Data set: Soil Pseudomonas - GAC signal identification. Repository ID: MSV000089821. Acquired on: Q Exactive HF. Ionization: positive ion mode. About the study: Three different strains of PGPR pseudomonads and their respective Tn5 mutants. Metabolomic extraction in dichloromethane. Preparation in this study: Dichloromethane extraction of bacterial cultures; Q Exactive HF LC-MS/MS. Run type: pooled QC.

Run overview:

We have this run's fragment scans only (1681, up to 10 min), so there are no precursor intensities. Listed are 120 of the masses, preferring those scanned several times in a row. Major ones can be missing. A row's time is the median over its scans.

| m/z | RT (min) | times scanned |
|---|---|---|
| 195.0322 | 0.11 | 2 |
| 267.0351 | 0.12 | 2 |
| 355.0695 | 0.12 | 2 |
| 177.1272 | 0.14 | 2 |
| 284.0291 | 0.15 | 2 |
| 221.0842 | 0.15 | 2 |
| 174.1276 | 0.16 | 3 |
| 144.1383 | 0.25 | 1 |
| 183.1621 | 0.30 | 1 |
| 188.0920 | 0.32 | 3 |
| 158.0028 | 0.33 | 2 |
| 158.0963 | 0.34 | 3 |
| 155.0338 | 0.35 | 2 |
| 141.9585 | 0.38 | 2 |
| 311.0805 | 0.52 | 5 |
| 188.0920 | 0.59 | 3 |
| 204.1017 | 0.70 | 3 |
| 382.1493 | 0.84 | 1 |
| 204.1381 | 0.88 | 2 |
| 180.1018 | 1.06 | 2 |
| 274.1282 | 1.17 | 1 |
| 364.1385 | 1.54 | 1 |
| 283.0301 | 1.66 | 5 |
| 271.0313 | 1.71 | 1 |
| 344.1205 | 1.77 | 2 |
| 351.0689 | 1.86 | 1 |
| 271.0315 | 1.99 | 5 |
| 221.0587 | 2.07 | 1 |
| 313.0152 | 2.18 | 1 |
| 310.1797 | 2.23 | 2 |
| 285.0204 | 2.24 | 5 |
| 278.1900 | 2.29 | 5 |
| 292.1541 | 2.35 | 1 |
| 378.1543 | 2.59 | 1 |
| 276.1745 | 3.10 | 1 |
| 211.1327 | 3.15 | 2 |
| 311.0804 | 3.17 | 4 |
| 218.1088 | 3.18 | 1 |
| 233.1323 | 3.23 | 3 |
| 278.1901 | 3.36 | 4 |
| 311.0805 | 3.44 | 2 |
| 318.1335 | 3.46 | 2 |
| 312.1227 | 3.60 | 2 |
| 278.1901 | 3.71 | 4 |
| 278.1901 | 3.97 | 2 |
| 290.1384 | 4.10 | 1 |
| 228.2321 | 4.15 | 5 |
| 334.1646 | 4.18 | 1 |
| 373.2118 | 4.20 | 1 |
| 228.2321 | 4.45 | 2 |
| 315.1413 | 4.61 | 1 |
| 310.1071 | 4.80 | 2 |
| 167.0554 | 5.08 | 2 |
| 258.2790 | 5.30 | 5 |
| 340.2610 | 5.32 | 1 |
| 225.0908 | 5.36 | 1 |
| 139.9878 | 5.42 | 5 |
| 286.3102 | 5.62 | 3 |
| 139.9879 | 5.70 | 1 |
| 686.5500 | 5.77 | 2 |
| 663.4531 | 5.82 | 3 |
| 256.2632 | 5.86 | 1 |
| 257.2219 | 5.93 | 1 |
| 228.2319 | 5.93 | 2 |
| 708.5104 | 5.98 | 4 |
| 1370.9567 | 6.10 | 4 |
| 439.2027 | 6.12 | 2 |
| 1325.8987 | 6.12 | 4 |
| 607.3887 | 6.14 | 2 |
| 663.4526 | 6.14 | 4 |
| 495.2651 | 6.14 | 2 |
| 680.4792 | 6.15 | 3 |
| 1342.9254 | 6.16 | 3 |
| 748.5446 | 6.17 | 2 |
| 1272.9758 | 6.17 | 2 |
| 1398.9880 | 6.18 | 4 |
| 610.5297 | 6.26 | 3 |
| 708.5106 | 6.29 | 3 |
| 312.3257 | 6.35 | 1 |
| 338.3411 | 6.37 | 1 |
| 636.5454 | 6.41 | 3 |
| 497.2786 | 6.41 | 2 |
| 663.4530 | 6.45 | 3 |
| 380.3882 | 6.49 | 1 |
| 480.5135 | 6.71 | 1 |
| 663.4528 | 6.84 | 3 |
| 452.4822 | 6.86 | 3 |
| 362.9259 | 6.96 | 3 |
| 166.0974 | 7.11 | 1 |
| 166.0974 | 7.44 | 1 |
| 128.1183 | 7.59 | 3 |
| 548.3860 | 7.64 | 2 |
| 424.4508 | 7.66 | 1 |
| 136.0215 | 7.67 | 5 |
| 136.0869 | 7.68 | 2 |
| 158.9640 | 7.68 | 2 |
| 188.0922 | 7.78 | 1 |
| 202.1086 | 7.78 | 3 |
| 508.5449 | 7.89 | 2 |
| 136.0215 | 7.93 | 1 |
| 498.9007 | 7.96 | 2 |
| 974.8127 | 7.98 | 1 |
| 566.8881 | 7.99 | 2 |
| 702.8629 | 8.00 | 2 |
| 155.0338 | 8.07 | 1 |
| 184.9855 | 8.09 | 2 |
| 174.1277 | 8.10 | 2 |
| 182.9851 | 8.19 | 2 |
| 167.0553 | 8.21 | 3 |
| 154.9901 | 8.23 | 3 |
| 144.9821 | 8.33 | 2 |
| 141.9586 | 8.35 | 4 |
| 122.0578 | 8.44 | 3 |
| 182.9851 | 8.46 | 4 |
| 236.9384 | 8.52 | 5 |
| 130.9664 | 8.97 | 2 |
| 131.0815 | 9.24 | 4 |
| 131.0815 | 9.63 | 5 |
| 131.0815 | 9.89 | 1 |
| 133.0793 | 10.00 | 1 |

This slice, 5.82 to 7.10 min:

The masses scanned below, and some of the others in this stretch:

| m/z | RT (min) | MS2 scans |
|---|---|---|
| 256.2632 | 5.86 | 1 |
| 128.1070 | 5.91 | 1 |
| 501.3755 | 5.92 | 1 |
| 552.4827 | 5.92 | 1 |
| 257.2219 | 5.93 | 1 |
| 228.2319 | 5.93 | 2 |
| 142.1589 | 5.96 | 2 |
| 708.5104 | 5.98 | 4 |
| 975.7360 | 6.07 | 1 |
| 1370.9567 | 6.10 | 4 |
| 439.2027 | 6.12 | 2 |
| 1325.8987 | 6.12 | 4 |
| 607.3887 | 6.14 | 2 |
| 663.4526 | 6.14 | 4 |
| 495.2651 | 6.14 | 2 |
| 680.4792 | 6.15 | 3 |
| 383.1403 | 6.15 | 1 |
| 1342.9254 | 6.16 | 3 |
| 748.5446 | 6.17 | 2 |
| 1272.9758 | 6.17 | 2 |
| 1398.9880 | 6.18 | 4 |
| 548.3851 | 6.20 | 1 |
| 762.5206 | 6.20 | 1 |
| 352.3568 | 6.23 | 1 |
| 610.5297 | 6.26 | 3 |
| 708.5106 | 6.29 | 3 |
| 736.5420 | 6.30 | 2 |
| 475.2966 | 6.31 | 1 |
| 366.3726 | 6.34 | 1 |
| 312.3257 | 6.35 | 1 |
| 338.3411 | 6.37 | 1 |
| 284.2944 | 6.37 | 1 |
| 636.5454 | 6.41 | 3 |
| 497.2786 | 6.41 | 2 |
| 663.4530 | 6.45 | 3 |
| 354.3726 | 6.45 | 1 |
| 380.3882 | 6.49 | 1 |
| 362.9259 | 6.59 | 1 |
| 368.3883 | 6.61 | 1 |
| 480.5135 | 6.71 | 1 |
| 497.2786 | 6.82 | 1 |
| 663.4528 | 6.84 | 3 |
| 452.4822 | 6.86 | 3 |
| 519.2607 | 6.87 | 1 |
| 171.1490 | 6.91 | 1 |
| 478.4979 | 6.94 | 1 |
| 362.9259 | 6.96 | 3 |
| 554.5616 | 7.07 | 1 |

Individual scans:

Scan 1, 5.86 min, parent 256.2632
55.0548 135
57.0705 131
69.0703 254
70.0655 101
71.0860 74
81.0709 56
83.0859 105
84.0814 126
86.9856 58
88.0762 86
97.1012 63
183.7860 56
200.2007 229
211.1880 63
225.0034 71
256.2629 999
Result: C16H34NO+; most likely C16H33NO as [M+H]+. No structure assigned. Estimated probability 0.79.
Peaks: m/z 55.0548 C4H7+; m/z 57.0705 C4H9+; m/z 69.0703 C5H9+; m/z 70.0655 C4H8N+; m/z 71.0860 C5H11+; m/z 81.0709 C6H9+; m/z 83.0859 C6H11+; m/z 84.0814 C5H10N+; m/z 88.0762 C4H10NO+; m/z 97.1012 C7H13+; m/z 200.2007 C12H26NO+ (loss of C4H8); m/z 256.2629 C16H34NO+ (precursor)

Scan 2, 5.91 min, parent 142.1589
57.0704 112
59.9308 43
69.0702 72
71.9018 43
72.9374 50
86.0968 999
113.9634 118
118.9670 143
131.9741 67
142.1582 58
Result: Composition C9H20N+; not identified further. Estimated probability 1.00.
Peaks: m/z 57.0704 C4H9+ (loss of C5H11N); m/z 69.0702 C5H9+ (loss of C4H11N); m/z 86.0968 C5H12N+ (loss of C4H8); m/z 142.1582 C9H20N+ (precursor)

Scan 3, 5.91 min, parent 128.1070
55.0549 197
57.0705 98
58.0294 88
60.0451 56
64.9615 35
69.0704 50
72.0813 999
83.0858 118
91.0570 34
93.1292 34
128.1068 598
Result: Composition C7H14NO+; not identified further. Estimated probability 0.97.
Peaks: m/z 55.0549 C4H7+ (loss of C3H7NO); m/z 57.0705 C4H9+ (loss of C3H5NO); m/z 58.0294 C2H4NO+ (loss of C5H10); m/z 60.0451 C2H6NO+ (loss of C5H8); m/z 69.0704 C5H9+ (loss of C2H5NO); m/z 72.0813 C4H10N+ (loss of C3H4O); m/z 83.0858 C6H11+ (loss of CH3NO); m/z 128.1068 C7H14NO+ (precursor)

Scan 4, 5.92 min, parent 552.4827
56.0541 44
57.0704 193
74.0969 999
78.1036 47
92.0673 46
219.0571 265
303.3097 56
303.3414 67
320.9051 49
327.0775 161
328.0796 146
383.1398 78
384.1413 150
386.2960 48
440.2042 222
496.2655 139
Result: Fragments with one fitting formula: 74.0969 C4H12N+, 57.0704 C4H9+. No formula scored well. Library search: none.

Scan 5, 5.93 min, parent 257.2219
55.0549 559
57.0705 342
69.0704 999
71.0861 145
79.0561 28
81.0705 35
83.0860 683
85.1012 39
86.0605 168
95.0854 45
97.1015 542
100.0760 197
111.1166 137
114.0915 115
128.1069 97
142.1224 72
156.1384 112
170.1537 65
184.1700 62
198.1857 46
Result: Fragments with one fitting formula: 170.1537 C10H20NO+, 156.1384 C9H18NO+, 142.1224 C8H16NO+, 128.1069 C7H14NO+, 114.0915 C6H12NO+, 111.1166 C8H15+, 100.0760 C5H10NO+, 97.1015 C7H13+, 86.0605 C4H8NO+, 83.0860 C6H11+, 69.0704 C5H9+. No formula scored well. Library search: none.

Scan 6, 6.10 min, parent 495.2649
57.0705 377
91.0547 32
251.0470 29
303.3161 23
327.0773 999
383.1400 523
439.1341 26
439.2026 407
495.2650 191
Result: C30H40O4P+; most likely C30H39O4P as [M+H]+. No structure assigned. Estimated probability 0.89.
Ranked candidates for C30H39O4P [M+H]+: tris(4-tert-butylphenyl) phosphate, CC(C)(C)c1ccc(OP(=O)(Oc2ccc(C(C)(C)C)cc2)Oc2ccc(C(C)(C)C)cc2)cc1 (23%); Tris(tert-butylphenyl) phosphate, CC(C)(C)c1ccccc1OP(=O)(Oc1ccccc1C(C)(C)C)Oc1ccccc1C(C)(C)C (8%); other (69%)
Peaks: m/z 57.0705 C4H9+; m/z 327.0773 C18H16O4P+; m/z 383.1400 C22H24O4P+; m/z 439.2026 C26H32O4P+ (loss of C4H8); m/z 495.2650 C30H40O4P+ (precursor)

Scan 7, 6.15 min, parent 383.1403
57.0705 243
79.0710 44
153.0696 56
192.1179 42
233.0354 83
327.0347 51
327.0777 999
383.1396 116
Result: [M+H]+ of C22H23O4P; a weak lead is (2-tert-butylphenyl) diphenyl phosphate, CC(C)(C)c1ccccc1OP(=O)(Oc1ccccc1)Oc1ccccc1 or something close to it. Estimated probability 0.51.
Ranked candidates for C22H23O4P [M+H]+: (2-tert-butylphenyl) diphenyl phosphate, CC(C)(C)c1ccccc1OP(=O)(Oc1ccccc1)Oc1ccccc1 (31%); (4-tert-butylphenyl) diphenyl phosphate, CC(C)(C)c1ccc(OP(=O)(Oc2ccccc2)Oc2ccccc2)cc1 (22%); other (47%)
Peaks: m/z 57.0705 C4H9+; m/z 153.0696 C12H9+; m/z 233.0354 C12H10O3P+; m/z 327.0777 C18H16O4P+ (loss of C4H8); m/z 383.1396 C22H24O4P+ (precursor)

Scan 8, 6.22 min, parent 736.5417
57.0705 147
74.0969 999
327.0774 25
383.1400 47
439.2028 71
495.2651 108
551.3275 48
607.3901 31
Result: Fragments with one fitting formula: 74.0969 C4H12N+. Tentative formulas, best first: C46H75NO4P+, score 0.11. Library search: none.

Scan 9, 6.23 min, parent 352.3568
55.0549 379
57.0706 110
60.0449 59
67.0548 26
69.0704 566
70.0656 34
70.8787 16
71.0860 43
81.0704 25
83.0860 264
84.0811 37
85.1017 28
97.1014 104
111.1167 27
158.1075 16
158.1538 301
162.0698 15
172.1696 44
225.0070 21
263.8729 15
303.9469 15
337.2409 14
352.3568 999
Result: C23H46NO+; most likely C23H45NO as [M+H]+. No structure assigned. Estimated probability 0.76.
Peaks: m/z 55.0549 C4H7+; m/z 57.0706 C4H9+; m/z 60.0449 C2H6NO+; m/z 67.0548 C5H7+; m/z 69.0704 C5H9+; m/z 70.0656 C4H8N+; m/z 71.0860 C5H11+; m/z 81.0704 C6H9+; m/z 83.0860 C6H11+; m/z 84.0811 C5H10N+; m/z 85.1017 C6H13+; m/z 97.1014 C7H13+; m/z 111.1167 C8H15+; m/z 158.1538 C9H20NO+; m/z 172.1696 C10H22NO+; m/z 352.3568 C23H46NO+ (precursor)

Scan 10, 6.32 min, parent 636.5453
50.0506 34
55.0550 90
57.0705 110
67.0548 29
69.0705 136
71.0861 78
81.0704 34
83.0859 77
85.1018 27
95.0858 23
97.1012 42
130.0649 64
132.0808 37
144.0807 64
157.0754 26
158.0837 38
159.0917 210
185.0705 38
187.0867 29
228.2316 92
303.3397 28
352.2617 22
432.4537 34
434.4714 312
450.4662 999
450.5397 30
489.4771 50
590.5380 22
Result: Fragments with one fitting formula: 159.0917 C10H11N2+, 144.0807 C10H10N+, 130.0649 C9H8N+, 83.0859 C6H11+. Often a marker: 159.0917 (tryptophan immonium); isomers are possible. Tentative formulas, best first: C41H70N3O2+, score 0.44. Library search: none.

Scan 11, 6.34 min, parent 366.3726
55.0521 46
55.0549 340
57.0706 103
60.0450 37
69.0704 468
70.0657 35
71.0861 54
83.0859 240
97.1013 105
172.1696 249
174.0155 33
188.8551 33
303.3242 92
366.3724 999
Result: C24H48NO+; most likely C24H47NO as [M+H]+. No structure assigned. Estimated probability 0.85.
Peaks: m/z 55.0549 C4H7+; m/z 57.0706 C4H9+; m/z 60.0450 C2H6NO+; m/z 69.0704 C5H9+; m/z 70.0657 C4H8N+; m/z 71.0861 C5H11+; m/z 83.0859 C6H11+; m/z 97.1013 C7H13+; m/z 172.1696 C10H22NO+; m/z 366.3724 C24H48NO+ (precursor)

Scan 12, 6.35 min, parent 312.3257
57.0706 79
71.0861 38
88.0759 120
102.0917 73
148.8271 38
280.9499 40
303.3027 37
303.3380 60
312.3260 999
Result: [M+H]+ of C20H41NO; a weak lead is 4-hexadecylmorpholine, CCCCCCCCCCCCCCCCN1CCOCC1 or something close to it. Estimated probability 0.57.
Peaks: m/z 57.0706 C4H9+; m/z 71.0861 C5H11+; m/z 88.0759 C4H10NO+; m/z 102.0917 C5H12NO+; m/z 312.3260 C20H42NO+ (precursor)

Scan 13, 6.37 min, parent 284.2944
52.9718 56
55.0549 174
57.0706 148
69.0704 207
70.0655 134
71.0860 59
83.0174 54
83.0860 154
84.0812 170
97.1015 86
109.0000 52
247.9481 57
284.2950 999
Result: C18H38NO+; most likely C18H37NO as [M+H]+. No structure assigned. Estimated probability 0.87.
Ranked candidates for C18H37NO [M+H]+: N-octadecylidenehydroxylamine, CCCCCCCCCCCCCCCCCC=NO (18%); other (82%)
Peaks: m/z 55.0549 C4H7+; m/z 57.0706 C4H9+; m/z 69.0704 C5H9+; m/z 70.0655 C4H8N+; m/z 71.0860 C5H11+; m/z 83.0860 C6H11+; m/z 84.0812 C5H10N+; m/z 97.1015 C7H13+; m/z 284.2950 C18H38NO+ (precursor)

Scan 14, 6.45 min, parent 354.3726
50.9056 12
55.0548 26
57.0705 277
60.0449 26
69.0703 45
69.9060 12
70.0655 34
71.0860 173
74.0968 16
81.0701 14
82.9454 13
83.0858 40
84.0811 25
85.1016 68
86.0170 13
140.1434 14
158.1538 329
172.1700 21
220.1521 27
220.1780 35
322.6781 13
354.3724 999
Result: C23H48NO+; most likely C23H47NO as [M+H]+. No structure assigned. Estimated probability 0.86.
Peaks: m/z 55.0548 C4H7+; m/z 57.0705 C4H9+; m/z 60.0449 C2H6NO+; m/z 69.0703 C5H9+; m/z 70.0655 C4H8N+; m/z 71.0860 C5H11+; m/z 74.0968 C4H12N+; m/z 81.0701 C6H9+; m/z 83.0858 C6H11+; m/z 84.0811 C5H10N+; m/z 85.1016 C6H13+; m/z 140.1434 C9H18N+; m/z 158.1538 C9H20NO+; m/z 172.1700 C10H22NO+; m/z 354.3724 C23H48NO+ (precursor)

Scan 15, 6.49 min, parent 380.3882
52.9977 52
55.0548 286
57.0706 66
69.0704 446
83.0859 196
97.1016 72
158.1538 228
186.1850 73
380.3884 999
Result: C25H50NO+; most likely C25H49NO as [M+H]+. No structure assigned. Estimated probability 0.76.
Peaks: m/z 55.0548 C4H7+; m/z 57.0706 C4H9+; m/z 69.0704 C5H9+; m/z 83.0859 C6H11+; m/z 97.1016 C7H13+; m/z 158.1538 C9H20NO+; m/z 186.1850 C11H24NO+; m/z 380.3884 C25H50NO+ (precursor)

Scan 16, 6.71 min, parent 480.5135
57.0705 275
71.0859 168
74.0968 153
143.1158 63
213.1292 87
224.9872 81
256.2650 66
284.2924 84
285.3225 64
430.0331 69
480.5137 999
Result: C32H66NO+; most likely C32H65NO as [M+H]+. No structure assigned. A better scan would help confirm this. Estimated probability 0.80.
Peaks: m/z 57.0705 C4H9+; m/z 71.0859 C5H11+; m/z 74.0968 C4H12N+; m/z 480.5137 C32H66NO+ (precursor)

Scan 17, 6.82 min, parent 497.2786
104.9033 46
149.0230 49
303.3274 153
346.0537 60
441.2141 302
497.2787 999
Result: Ion formula probably C24H41N4O5S+. A better scan would help confirm this.

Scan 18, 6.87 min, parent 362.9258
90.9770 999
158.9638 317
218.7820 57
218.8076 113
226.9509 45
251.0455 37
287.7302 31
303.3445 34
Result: Likely salt cluster ion. Estimated probability 0.94.

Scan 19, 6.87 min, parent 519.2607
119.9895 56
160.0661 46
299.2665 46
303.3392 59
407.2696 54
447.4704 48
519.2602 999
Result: Ion formula probably C24H40N4NaO5S+. Another ion of the same compound would help confirm this.

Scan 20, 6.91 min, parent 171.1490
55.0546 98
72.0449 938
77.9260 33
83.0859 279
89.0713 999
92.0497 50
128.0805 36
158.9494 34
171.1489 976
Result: C9H19N2O+; most likely C9H18N2O as [M+H]+. No structure assigned. Estimated probability 0.90.
Ranked candidates for C9H18N2O [M+H]+: 3-Cyclohexyl-1,1-dimethylurea, CN(C)C(=O)NC1CCCCC1 (28%); other (72%)
Peaks: m/z 55.0546 C4H7+; m/z 72.0449 C3H6NO+ (loss of C6H13N); m/z 83.0859 C6H11+ (loss of C3H8N2O); m/z 89.0713 C3H9N2O+ (loss of C6H10); m/z 92.0497 C6H6N+; m/z 171.1489 C9H19N2O+ (precursor)

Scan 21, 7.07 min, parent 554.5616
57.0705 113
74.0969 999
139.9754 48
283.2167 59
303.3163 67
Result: Fragments with one fitting formula: 74.0969 C4H12N+. Tentative formulas, best first: C34H72N3O2+, score 0.13. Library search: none.

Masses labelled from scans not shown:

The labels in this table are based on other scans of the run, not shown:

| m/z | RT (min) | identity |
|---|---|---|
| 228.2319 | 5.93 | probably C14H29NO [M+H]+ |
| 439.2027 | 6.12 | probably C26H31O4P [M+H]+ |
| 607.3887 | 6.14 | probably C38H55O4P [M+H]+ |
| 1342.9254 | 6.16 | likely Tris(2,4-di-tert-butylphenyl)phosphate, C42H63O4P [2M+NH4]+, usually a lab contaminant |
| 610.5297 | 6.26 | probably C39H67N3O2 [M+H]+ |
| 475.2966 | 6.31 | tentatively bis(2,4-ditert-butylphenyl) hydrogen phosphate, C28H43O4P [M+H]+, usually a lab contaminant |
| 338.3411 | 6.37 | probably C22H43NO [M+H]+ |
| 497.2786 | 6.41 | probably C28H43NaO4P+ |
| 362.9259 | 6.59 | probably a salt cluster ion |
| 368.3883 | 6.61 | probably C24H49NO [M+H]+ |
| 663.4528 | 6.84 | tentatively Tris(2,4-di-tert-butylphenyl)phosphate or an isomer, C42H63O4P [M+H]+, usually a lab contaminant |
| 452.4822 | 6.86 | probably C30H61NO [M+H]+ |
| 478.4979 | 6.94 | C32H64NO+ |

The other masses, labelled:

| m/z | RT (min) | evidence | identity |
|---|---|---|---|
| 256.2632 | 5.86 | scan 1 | probably C16H33NO [M+H]+ |
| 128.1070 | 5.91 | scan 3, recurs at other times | C7H14NO+ (perhaps background, or a peak's tail) |
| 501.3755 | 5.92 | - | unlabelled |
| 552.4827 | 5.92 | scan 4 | unlabelled |
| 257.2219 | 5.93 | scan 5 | unlabelled |
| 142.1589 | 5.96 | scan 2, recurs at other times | C9H20N+ (perhaps background, or a peak's tail) |
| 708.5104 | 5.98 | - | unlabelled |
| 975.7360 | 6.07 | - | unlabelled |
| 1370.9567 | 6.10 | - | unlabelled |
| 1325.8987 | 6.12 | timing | probably [2M+H]+ of the molecule that gives 1342.9254 (likely Tris(2,4-di-tert-butylphenyl)phosphate), usually a lab contaminant |
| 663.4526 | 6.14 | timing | probably [M+H]+ of the molecule that gives 1342.9254 (likely Tris(2,4-di-tert-butylphenyl)phosphate), usually a lab contaminant |
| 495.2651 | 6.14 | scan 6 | probably C30H39O4P [M+H]+ |
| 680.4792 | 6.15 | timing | probably [M+NH4]+ of the molecule that gives 1342.9254 (likely Tris(2,4-di-tert-butylphenyl)phosphate), usually a lab contaminant |
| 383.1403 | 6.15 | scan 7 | tentatively (2-tert-butylphenyl) diphenyl phosphate or an isomer, C22H23O4P [M+H]+, usually a lab contaminant |
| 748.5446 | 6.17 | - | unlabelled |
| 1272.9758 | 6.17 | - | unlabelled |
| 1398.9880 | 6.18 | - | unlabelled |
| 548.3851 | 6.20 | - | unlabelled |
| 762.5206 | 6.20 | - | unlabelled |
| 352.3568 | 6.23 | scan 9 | probably C23H45NO [M+H]+ |
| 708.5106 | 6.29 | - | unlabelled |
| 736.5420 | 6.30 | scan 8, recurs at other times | unlabelled (perhaps background, or a peak's tail) |
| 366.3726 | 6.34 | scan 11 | probably C24H47NO [M+H]+ |
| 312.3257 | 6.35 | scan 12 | tentatively 4-hexadecylmorpholine or an isomer, C20H41NO [M+H]+, usually a lab contaminant |
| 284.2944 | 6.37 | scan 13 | probably C18H37NO [M+H]+ |
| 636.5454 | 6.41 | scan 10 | unlabelled |
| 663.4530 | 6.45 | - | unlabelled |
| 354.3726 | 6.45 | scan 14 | probably C23H47NO [M+H]+ |
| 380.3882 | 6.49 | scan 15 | probably C25H49NO [M+H]+ |
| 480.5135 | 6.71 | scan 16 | probably C32H65NO [M+H]+ |
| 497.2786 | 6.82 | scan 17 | tentatively C24H41N4O5S+ |
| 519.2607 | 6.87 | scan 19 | tentatively C24H40N4NaO5S+ |
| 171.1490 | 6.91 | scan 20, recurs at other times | probably C9H18N2O [M+H]+ (perhaps background, or a peak's tail) |
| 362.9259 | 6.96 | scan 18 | probably a salt cluster ion |
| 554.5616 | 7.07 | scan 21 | unlabelled |

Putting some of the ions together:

- At 6.16 min, 4 masses probably come from one molecule, likely Tris(2,4-di-tert-butylphenyl)phosphate (C42H63O4P), usually a lab contaminant: 1342.9254 [2M+NH4]+, 663.4526 [M+H]+, 680.4792 [M+NH4]+ and 1325.8987 [2M+H]+.